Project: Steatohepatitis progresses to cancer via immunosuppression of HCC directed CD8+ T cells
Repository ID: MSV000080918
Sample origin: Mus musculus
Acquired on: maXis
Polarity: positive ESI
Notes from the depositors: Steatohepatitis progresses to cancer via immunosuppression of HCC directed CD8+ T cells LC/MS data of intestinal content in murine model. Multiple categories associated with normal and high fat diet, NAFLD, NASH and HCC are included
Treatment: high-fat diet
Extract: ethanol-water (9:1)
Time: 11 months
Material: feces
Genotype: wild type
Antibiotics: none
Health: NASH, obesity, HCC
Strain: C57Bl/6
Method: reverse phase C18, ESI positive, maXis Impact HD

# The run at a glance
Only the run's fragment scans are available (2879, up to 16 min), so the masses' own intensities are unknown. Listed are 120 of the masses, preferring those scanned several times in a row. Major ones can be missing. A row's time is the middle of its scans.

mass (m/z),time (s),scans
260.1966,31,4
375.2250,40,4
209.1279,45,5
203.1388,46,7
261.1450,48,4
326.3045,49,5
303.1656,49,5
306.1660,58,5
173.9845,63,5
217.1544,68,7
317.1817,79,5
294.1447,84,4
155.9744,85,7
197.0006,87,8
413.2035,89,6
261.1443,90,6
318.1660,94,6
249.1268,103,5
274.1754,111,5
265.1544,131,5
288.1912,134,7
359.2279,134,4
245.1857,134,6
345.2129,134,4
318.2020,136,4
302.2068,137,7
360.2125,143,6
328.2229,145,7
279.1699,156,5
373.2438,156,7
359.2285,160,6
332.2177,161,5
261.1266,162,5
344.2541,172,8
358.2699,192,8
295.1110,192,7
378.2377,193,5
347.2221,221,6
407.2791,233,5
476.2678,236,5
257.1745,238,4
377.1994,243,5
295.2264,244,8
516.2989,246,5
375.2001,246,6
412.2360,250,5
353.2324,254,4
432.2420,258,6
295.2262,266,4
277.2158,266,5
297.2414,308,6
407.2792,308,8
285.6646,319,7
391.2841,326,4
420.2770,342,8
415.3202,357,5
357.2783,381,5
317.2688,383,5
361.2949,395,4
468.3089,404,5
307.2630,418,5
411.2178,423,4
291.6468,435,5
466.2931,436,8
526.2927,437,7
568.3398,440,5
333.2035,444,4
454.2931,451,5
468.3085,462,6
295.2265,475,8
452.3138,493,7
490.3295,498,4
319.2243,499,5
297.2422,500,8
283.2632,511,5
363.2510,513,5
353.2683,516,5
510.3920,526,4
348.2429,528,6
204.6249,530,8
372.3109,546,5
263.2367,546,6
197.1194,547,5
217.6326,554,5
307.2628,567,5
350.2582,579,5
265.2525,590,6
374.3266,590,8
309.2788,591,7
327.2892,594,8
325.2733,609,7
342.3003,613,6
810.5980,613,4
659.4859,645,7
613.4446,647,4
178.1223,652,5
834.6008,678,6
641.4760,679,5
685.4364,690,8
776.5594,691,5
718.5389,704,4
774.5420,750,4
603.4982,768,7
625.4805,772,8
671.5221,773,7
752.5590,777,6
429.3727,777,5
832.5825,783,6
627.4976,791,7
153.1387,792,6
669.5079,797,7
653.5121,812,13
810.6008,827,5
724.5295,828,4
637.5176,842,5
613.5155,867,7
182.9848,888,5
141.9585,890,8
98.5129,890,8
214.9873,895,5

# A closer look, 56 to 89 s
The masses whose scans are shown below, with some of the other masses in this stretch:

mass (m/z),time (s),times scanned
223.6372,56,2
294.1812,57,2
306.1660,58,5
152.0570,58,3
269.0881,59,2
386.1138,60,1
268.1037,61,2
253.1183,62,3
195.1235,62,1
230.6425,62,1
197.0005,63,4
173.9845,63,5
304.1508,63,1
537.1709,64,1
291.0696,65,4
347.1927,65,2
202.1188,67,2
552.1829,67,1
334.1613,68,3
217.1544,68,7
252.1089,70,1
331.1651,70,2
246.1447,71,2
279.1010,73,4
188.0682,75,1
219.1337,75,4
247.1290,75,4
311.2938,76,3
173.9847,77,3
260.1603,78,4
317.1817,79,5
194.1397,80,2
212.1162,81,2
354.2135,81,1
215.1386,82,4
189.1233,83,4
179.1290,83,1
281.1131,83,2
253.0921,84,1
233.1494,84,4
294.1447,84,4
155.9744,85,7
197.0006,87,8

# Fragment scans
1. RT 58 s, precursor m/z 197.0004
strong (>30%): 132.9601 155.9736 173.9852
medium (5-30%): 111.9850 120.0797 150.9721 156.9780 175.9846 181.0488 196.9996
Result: Likely inorganic or metal-containing ion. Confidence 0.80.

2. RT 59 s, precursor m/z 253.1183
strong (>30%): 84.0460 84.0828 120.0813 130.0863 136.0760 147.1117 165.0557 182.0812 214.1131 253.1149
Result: By mass alone: 136.0760 C8H10NO+, 130.0863 C6H12NO2+, 120.0813 C8H10N+. Possible markers: 136.0760 (tyrosine immonium), 120.0813 (phenylalanine immonium).

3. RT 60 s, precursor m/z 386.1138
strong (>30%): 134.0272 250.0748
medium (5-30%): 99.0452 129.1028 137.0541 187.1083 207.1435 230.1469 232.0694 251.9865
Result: [M+H]+ of C14H19N5O6S, probably NC(CCSCC1OC(n2cnc3c(O)ncnc32)C(O)C1O)C(=O)O. Confidence 0.80.
Peak assignments:
- 129.1028 = C6H13N2O+
- 134.0272 = C4H8NO2S+ from *SCCC(N)C(=O)O
- 187.1083 = C8H15N2O3+ (loss of C6H5N3O3S)
- 250.0748 = C9H16NO5S+ from *C1OC(CSCCC(N)C(=O)O)C(O)C1O
Possible structures for C14H19N5O6S [M+H]+ (probability):
- NC(CCSCC1OC(n2cnc3c(O)ncnc32)C(O)C1O)C(=O)O: 80%
- something else: 20%

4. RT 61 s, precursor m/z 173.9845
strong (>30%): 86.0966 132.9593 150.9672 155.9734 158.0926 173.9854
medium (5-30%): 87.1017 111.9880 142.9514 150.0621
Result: Tentative composition C3H3ClFN3NaO+. A better scan would help confirm this. Much of the strong signal is not assigned to this ion.

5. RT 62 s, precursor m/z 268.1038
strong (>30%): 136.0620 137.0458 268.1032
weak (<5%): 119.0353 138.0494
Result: [M+H]+ of C10H13N5O4, probably Adenosine, Nc1ncnc2c1ncn2C1OC(CO)C(O)C1O. Confidence 0.81. Likely class: Purine nucleosides.
Peak assignments:
- 136.0620 = C5H6N5+ protonated adenine
- 137.0458 = C5H5N4O+ (loss of C5H9NO3)
- 268.1032 = C10H14N5O4+ (precursor)
Possible structures for C10H13N5O4 [M+H]+ (probability):
- Adenosine, Nc1ncnc2c1ncn2C1OC(CO)C(O)C1O: 81%
- something else: 19%

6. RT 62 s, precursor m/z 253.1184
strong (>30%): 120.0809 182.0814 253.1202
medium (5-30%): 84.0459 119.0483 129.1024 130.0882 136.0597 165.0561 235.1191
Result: By mass alone: 129.1024 C6H13N2O+, 120.0809 C8H10N+. Possible markers: 120.0809 (phenylalanine immonium). Tentative formulas, best first: C12H17N2O4+, score 0.13.

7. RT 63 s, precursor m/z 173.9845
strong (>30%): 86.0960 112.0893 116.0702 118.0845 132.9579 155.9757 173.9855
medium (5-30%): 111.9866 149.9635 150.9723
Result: Unknown.

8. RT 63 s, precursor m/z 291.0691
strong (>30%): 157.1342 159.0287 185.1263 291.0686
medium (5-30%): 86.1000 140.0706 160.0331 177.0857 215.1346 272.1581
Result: The ion is C10H12N4NaO5+. This ion alone may not settle the call.

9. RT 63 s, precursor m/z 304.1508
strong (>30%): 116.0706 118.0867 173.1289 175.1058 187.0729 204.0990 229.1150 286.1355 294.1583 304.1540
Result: Tentative composition C12H22N3O6+. A better scan would help confirm this.

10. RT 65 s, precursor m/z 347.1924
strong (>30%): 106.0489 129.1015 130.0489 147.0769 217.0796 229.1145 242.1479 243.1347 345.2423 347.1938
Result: Tentative composition C14H27N4O6+. A better scan would help confirm this.

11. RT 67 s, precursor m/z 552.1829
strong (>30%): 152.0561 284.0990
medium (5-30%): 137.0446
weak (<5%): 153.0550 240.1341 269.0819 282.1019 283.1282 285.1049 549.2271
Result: Tentative formulas, best first: C24H30N3O12+, score 0.22.

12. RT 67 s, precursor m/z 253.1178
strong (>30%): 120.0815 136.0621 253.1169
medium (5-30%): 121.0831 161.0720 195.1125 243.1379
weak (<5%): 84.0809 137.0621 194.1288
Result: Ion C12H17N2O4+, likely [M+H]+ of C12H16N2O4; structure open. A better scan would help confirm this. Confidence 0.72.
Peak assignments:
- 120.0815 = C8H10N+ (loss of C4H7NO4)
- 161.0720 = C9H9N2O+ (loss of C3H8O3)
- 195.1125 = C10H15N2O2+ (loss of C2H2O2)
- 253.1169 = C12H17N2O4+ (precursor)

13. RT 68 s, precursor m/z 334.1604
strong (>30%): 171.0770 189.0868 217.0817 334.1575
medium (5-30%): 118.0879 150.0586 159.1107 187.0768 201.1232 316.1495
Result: Ion C13H24N3O7+, likely [M+H]+ of C13H23N3O7; structure open. Confidence 0.80.
Peak assignments:
- 171.0770 = C7H11N2O3+ (loss of C6H13NO4)
- 189.0868 = C7H13N2O4+ (loss of C6H11NO3)
- 201.1232 = C9H17N2O3+ (loss of C4H7NO4)
- 217.0817 = C8H13N2O5+ (loss of C5H11NO2)
- 316.1495 = C13H22N3O6+ (loss of H2O)
- 334.1575 = C13H24N3O7+ (precursor)
Possible structures (probability):
- Ser-Glu-Val, CC(C)C(NC(=O)C(CCC(=O)O)NC(=O)C(N)CO)C(=O)O as [M+H]+: 21%
- CC(O)C(NC(=O)OC(C)(C)C)C(=O)ON1C(=O)CCC1=O as [M+NH4]+: 7%
- Thr-Asp-Val, CC(C)C(NC(=O)C(CC(=O)O)NC(=O)C(N)C(C)O)C(=O)O as [M+H]+: 4%
- something else: 68%

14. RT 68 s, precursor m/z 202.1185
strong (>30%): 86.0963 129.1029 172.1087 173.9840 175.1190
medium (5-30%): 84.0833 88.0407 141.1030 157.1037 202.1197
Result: Precursor loses CH2O to 172.1087. By mass alone: 141.1030 C7H13N2O+, 129.1029 C6H13N2O+, 86.0963 C5H12N+. Possible markers: 86.0963 (leucine or isoleucine immonium).

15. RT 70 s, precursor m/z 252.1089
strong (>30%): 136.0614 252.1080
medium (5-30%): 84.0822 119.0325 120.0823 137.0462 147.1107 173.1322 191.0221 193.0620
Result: Ion C10H14N5O3+, likely [M+H]+ of C10H13N5O3; structure open. Confidence 0.83. Likely class: Imidazopyrimidines.
Peak assignments:
- 136.0614 = C5H6N5+ (loss of C5H8O3)
- 137.0462 = C5H5N4O+ (loss of C5H9NO2)
- 193.0620 = C9H9N2O3+ (loss of CH5N3)
- 252.1080 = C10H14N5O3+ (precursor)
Possible structures for C10H13N5O3 [M+H]+ (probability):
- cordycepin, Nc1ncnc2c1ncn2C1OC(CO)CC1O: 10%
- Deoxyadenosine, Nc1ncnc2c1ncn2C1CC(O)C(CO)O1: 7%
- 5'-deoxyadenosine, CC1OC(n2cnc3c(N)ncnc32)C(O)C1O: 6%
- Oxetanocin A, Nc1ncnc2c1ncn2C1OC(CO)C1CO: 5%
- something else: 72%

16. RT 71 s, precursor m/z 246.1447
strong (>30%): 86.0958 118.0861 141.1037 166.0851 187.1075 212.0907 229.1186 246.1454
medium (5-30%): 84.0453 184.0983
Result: Ion C10H20N3O4+, likely [M+H]+ of C10H19N3O4; structure open. Confidence 0.93. Likely class: Carboxylic acids and derivatives. A better scan would help confirm this.
Peak assignments:
- 84.0453 = C4H6NO+ (loss of C6H14N2O3)
- 86.0958 = C5H12N+ (loss of C5H8N2O4)
- 118.0861 = C5H12NO2+ (loss of C5H8N2O2)
- 187.1075 = C8H15N2O3+ (loss of C2H5NO)
- 229.1186 = C10H17N2O4+ (loss of NH3)
- 246.1454 = C10H20N3O4+ (precursor)
Possible structures for C10H19N3O4 [M+H]+ (probability):
- Asparaginyl-Isoleucine, CCC(C)C(NC(=O)C(N)CC(N)=O)C(=O)O: 17%
- Asn-Leu, CC(C)CC(NC(=O)C(N)CC(N)=O)C(=O)O: 6%
- something else: 77%

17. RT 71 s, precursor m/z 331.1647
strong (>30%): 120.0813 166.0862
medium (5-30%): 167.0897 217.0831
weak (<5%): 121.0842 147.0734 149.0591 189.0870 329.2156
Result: The ion is C18H23N2O4+. Confidence 1.00. Likely class: Carboxylic acids and derivatives.
Peak assignments:
- 120.0813 = C8H10N+
- 166.0862 = C9H12NO2+ (loss of C9H11NO2)

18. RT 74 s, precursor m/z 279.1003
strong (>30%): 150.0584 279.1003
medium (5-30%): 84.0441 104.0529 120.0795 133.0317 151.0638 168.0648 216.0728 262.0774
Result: [M+H]+ of C10H18N2O5S, probably gamma-Glutamylmethionine, CSCCC(NC(=O)CCC(N)C(=O)O)C(=O)O. Confidence 0.75. Likely class: Carboxylic acids and derivatives.
Peak assignments:
- 84.0441 = C4H6NO+ (loss of C6H13NO4S)
- 104.0529 = C4H10NS+ (loss of C6H9NO5)
- 133.0317 = C5H9O2S+ from *C(CCSC)C(=O)O
- 150.0584 = C5H12NO2S+ from *NC(CCSC)C(=O)O
- 168.0648 = C8H10NO3+
- 279.1003 = C10H19N2O5S+ (precursor)
Possible structures for C10H18N2O5S [M+H]+ (probability):
- gamma-Glutamylmethionine, CSCCC(NC(=O)CCC(N)C(=O)O)C(=O)O: 75%
- Glu-Met, CSCCC(NC(=O)C(N)CCC(=O)O)C(=O)O: 5%
- something else: 20%

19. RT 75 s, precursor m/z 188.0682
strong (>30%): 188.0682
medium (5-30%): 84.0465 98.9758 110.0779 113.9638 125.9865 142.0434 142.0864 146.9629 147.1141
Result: No annotation.

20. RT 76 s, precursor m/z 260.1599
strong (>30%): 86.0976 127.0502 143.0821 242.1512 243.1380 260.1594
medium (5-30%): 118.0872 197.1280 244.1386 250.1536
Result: The ion is C11H22N3O4+. A better scan would help confirm this.

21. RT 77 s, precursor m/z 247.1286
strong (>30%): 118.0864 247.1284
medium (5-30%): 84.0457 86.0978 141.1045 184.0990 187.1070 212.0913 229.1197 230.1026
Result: Ion C10H19N2O5+, likely [M+H]+ of C10H18N2O5; structure open. A better scan would help confirm this. Confidence 0.75.
Peak assignments:
- 118.0864 = C5H12NO2+ (loss of C5H7NO3)
- 187.1070 = C8H15N2O3+ (loss of C2H4O2)
- 212.0913 = C10H14NO4+ (loss of H2O + NH3)
- 229.1197 = C10H17N2O4+ (loss of H2O)
- 230.1026 = C10H16NO5+ (loss of NH3)
- 247.1284 = C10H19N2O5+ (precursor)
Possible structures for C10H18N2O5 [M+H]+ (probability):
- gamma-glutamylvaline, CC(C)C(NC(=O)CCC(N)C(=O)O)C(=O)O: 19%
- Asp-Ile, CCC(C)C(NC(=O)C(N)CC(=O)O)C(=O)O: 9%
- 2-amino-5-[[(1S)-1-carboxybutyl]amino]-5-oxopentanoic acid, CCCC(NC(=O)CCC(N)C(=O)O)C(=O)O: 5%
- something else: 67%

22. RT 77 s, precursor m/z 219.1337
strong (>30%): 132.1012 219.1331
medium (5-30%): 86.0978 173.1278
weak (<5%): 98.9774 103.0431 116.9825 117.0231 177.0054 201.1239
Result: Ion C9H19N2O4+, likely [M+H]+ of C9H18N2O4; structure open. Confidence 0.93. Likely class: Carboxylic acids and derivatives. A better scan would help confirm this.
Peak assignments:
- 132.1012 = C6H14NO2+ (loss of C3H5NO2)
- 173.1278 = C8H17N2O2+ (loss of CH2O2)
- 201.1239 = C9H17N2O3+ (loss of H2O)
- 219.1331 = C9H19N2O4+ (precursor)
Possible structures for C9H18N2O4 [M+H]+ (probability):
- Serylleucine, CC(C)CC(NC(=O)C(N)CO)C(=O)O: 31%
- Ser-Ile, CCC(C)C(NC(=O)C(N)CO)C(=O)O: 8%
- something else: 61%

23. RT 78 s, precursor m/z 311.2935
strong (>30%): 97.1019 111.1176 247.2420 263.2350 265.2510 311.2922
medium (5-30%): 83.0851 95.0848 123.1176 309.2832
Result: Precursor loses C2H6O to 265.2510. By mass alone: 123.1176 C9H15+, 111.1176 C8H15+, 97.1019 C7H13+, 95.0848 C7H11+, 83.0851 C6H11+.

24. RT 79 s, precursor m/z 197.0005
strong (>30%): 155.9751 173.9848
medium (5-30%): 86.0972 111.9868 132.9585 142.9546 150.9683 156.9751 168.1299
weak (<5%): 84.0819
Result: Likely inorganic or metal-containing ion. Confidence 0.80.

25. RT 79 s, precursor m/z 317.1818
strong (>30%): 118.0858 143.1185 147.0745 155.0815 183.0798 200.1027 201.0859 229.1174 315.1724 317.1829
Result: Tentative composition C13H25N4O5+. A better scan would help confirm this.

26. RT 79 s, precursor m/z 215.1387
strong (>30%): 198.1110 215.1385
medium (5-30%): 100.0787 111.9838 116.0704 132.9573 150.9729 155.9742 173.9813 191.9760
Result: Tentative composition C10H19N2O3+.

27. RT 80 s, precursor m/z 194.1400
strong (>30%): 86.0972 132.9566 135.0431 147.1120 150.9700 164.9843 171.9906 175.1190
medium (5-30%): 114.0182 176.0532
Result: By mass alone: 86.0972 C5H12N+. Possible markers: 86.0972 (leucine or isoleucine immonium).

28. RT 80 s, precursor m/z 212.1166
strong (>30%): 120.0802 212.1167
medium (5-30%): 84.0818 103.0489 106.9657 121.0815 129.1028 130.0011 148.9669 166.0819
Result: By mass alone: 129.1028 C6H13N2O+, 120.0802 C8H10N+. Possible markers: 120.0802 (phenylalanine immonium).

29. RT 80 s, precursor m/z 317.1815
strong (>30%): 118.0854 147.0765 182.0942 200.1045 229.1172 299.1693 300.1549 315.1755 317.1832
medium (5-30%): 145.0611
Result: Ion C13H25N4O5+, likely [M+H]+ of C13H24N4O5; structure open. Confidence 0.79.
Peak assignments:
- 145.0611 = C5H9N2O3+ (loss of C8H16N2O2)
- 147.0765 = C5H11N2O3+ (loss of C8H14N2O2)
- 182.0942 = C10H14O3+•
- 300.1549 = C13H22N3O5+ (loss of NH3)
- 317.1832 = C13H25N4O5+ (precursor)

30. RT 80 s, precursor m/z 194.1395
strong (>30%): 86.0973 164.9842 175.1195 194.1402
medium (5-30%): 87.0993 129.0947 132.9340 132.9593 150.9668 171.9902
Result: By mass alone: 86.0973 C5H12N+. Possible markers: 86.0973 (leucine or isoleucine immonium).

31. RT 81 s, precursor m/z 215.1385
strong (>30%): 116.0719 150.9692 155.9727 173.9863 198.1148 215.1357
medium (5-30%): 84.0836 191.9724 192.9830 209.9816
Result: Not annotated.

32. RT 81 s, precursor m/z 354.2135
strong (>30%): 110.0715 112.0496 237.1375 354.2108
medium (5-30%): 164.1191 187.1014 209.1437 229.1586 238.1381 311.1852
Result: By mass alone: 110.0715 C5H8N3+. Possible markers: 110.0715 (histidine immonium).

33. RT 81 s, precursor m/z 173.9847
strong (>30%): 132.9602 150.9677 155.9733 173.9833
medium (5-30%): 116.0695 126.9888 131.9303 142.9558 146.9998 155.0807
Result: Likely inorganic or metal-containing ion. Confidence 0.80.

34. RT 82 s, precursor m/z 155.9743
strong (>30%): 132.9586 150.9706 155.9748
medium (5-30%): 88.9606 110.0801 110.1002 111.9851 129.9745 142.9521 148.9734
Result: Likely inorganic or metal-containing ion. Confidence 0.80.

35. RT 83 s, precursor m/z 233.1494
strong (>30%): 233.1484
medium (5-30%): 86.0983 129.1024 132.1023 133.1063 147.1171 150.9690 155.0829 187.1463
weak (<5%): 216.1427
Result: Tentative composition C10H21N2O4+.

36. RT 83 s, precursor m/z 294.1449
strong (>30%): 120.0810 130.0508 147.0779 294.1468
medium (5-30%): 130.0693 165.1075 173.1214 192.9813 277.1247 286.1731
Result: Tentatively Phe-Gln, NC(=O)CCC(NC(=O)C(N)Cc1ccccc1)C(=O)O or a related isomer (C14H19N3O4, [M+H]+).

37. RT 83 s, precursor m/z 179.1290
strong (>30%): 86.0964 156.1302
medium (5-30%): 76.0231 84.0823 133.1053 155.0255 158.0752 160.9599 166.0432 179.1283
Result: By mass alone: 86.0964 C5H12N+. Possible markers: 86.0964 (leucine or isoleucine immonium).

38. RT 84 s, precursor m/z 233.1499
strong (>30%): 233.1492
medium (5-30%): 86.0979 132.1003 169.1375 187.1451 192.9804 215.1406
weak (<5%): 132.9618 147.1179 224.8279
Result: Tentatively Threonylleucine, CC(C)CC(NC(=O)C(N)C(C)O)C(=O)O or a related isomer (C10H20N2O4, [M+H]+).

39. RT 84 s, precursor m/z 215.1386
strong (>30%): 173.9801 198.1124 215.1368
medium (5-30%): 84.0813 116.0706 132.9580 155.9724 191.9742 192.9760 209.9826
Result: Precursor loses NH3 to 198.1124. By mass alone: 116.0706 C5H10NO2+, 84.0813 C5H10N+. Possible markers: 84.0813 (lysine or pipecolate immonium).

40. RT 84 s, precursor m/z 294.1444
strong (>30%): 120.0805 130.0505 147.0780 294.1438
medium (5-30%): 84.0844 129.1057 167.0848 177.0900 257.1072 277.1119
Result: The ion is C14H20N3O4+.

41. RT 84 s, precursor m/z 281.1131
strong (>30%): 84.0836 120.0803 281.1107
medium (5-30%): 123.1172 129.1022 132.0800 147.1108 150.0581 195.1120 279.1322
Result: Precursor loses C3H2O3 to 195.1120. By mass alone: 123.1172 C9H15+, 120.0803 C8H10N+. Possible markers: 120.0803 (phenylalanine immonium).

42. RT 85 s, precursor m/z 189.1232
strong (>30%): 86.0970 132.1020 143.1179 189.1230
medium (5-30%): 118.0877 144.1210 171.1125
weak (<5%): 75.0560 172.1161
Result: The ion is C8H17N2O3+. Confidence 1.00. Likely class: Carboxylic acids and derivatives.
Peak assignments:
- 86.0970 = C5H12N+ (loss of C3H5NO3)
- 132.1020 = C6H14NO2+ (loss of C2H3NO)
- 143.1179 = C7H15N2O+ (loss of CH2O2)
- 171.1125 = C8H15N2O2+ (loss of H2O)
- 189.1230 = C8H17N2O3+ (precursor)

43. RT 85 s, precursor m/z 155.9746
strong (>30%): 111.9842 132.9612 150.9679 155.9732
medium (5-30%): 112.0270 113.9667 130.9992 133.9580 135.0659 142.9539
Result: Likely inorganic or metal-containing ion. Confidence 0.80.

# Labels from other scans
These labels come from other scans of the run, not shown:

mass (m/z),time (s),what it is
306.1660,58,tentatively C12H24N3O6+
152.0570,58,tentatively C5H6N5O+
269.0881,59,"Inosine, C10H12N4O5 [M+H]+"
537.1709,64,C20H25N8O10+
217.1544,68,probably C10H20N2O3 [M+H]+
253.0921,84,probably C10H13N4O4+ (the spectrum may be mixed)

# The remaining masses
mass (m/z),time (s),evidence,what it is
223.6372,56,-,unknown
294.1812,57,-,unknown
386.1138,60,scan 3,"likely NC(CCSCC1OC(n2cnc3c(O)ncnc32)C(O)C1O)C(=O)O, C14H19N5O6S [M+H]+"
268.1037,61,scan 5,"likely Adenosine, C10H13N5O4 [M+H]+"
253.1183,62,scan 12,probably C12H16N2O4 [M+H]+
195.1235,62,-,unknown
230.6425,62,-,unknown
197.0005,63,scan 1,probably an inorganic or metal-containing ion
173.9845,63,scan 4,tentatively C3H3ClFN3NaO+ (the spectrum may be mixed)
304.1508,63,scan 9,tentatively C12H22N3O6+
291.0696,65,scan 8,probably C10H12N4NaO5+
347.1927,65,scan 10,tentatively C14H27N4O6+
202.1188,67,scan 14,unknown
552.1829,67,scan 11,unknown
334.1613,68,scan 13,probably C13H23N3O7 [M+H]+
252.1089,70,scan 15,probably C10H13N5O3 [M+H]+
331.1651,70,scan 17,C18H23N2O4+
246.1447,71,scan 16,probably C10H19N3O4 [M+H]+
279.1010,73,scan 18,"likely gamma-Glutamylmethionine, C10H18N2O5S [M+H]+"
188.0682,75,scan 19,unknown
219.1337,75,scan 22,probably C9H18N2O4 [M+H]+
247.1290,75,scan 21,probably C10H18N2O5 [M+H]+
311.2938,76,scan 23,unknown
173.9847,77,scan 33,probably an inorganic or metal-containing ion
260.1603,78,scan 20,probably C11H22N3O4+
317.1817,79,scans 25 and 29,probably C13H24N4O5 [M+H]+
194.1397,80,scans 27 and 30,unknown
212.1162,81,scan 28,unknown
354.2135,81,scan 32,unknown
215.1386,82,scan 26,tentatively C10H19N2O3+
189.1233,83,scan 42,C8H17N2O3+
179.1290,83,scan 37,unknown
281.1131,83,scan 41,unknown
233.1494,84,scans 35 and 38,"tentatively Threonylleucine or an isomer, C10H20N2O4 [M+H]+"
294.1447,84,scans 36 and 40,"tentatively Phe-Gln or an isomer, C14H19N3O4 [M+H]+"
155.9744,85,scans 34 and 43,probably an inorganic or metal-containing ion
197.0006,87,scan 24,probably an inorganic or metal-containing ion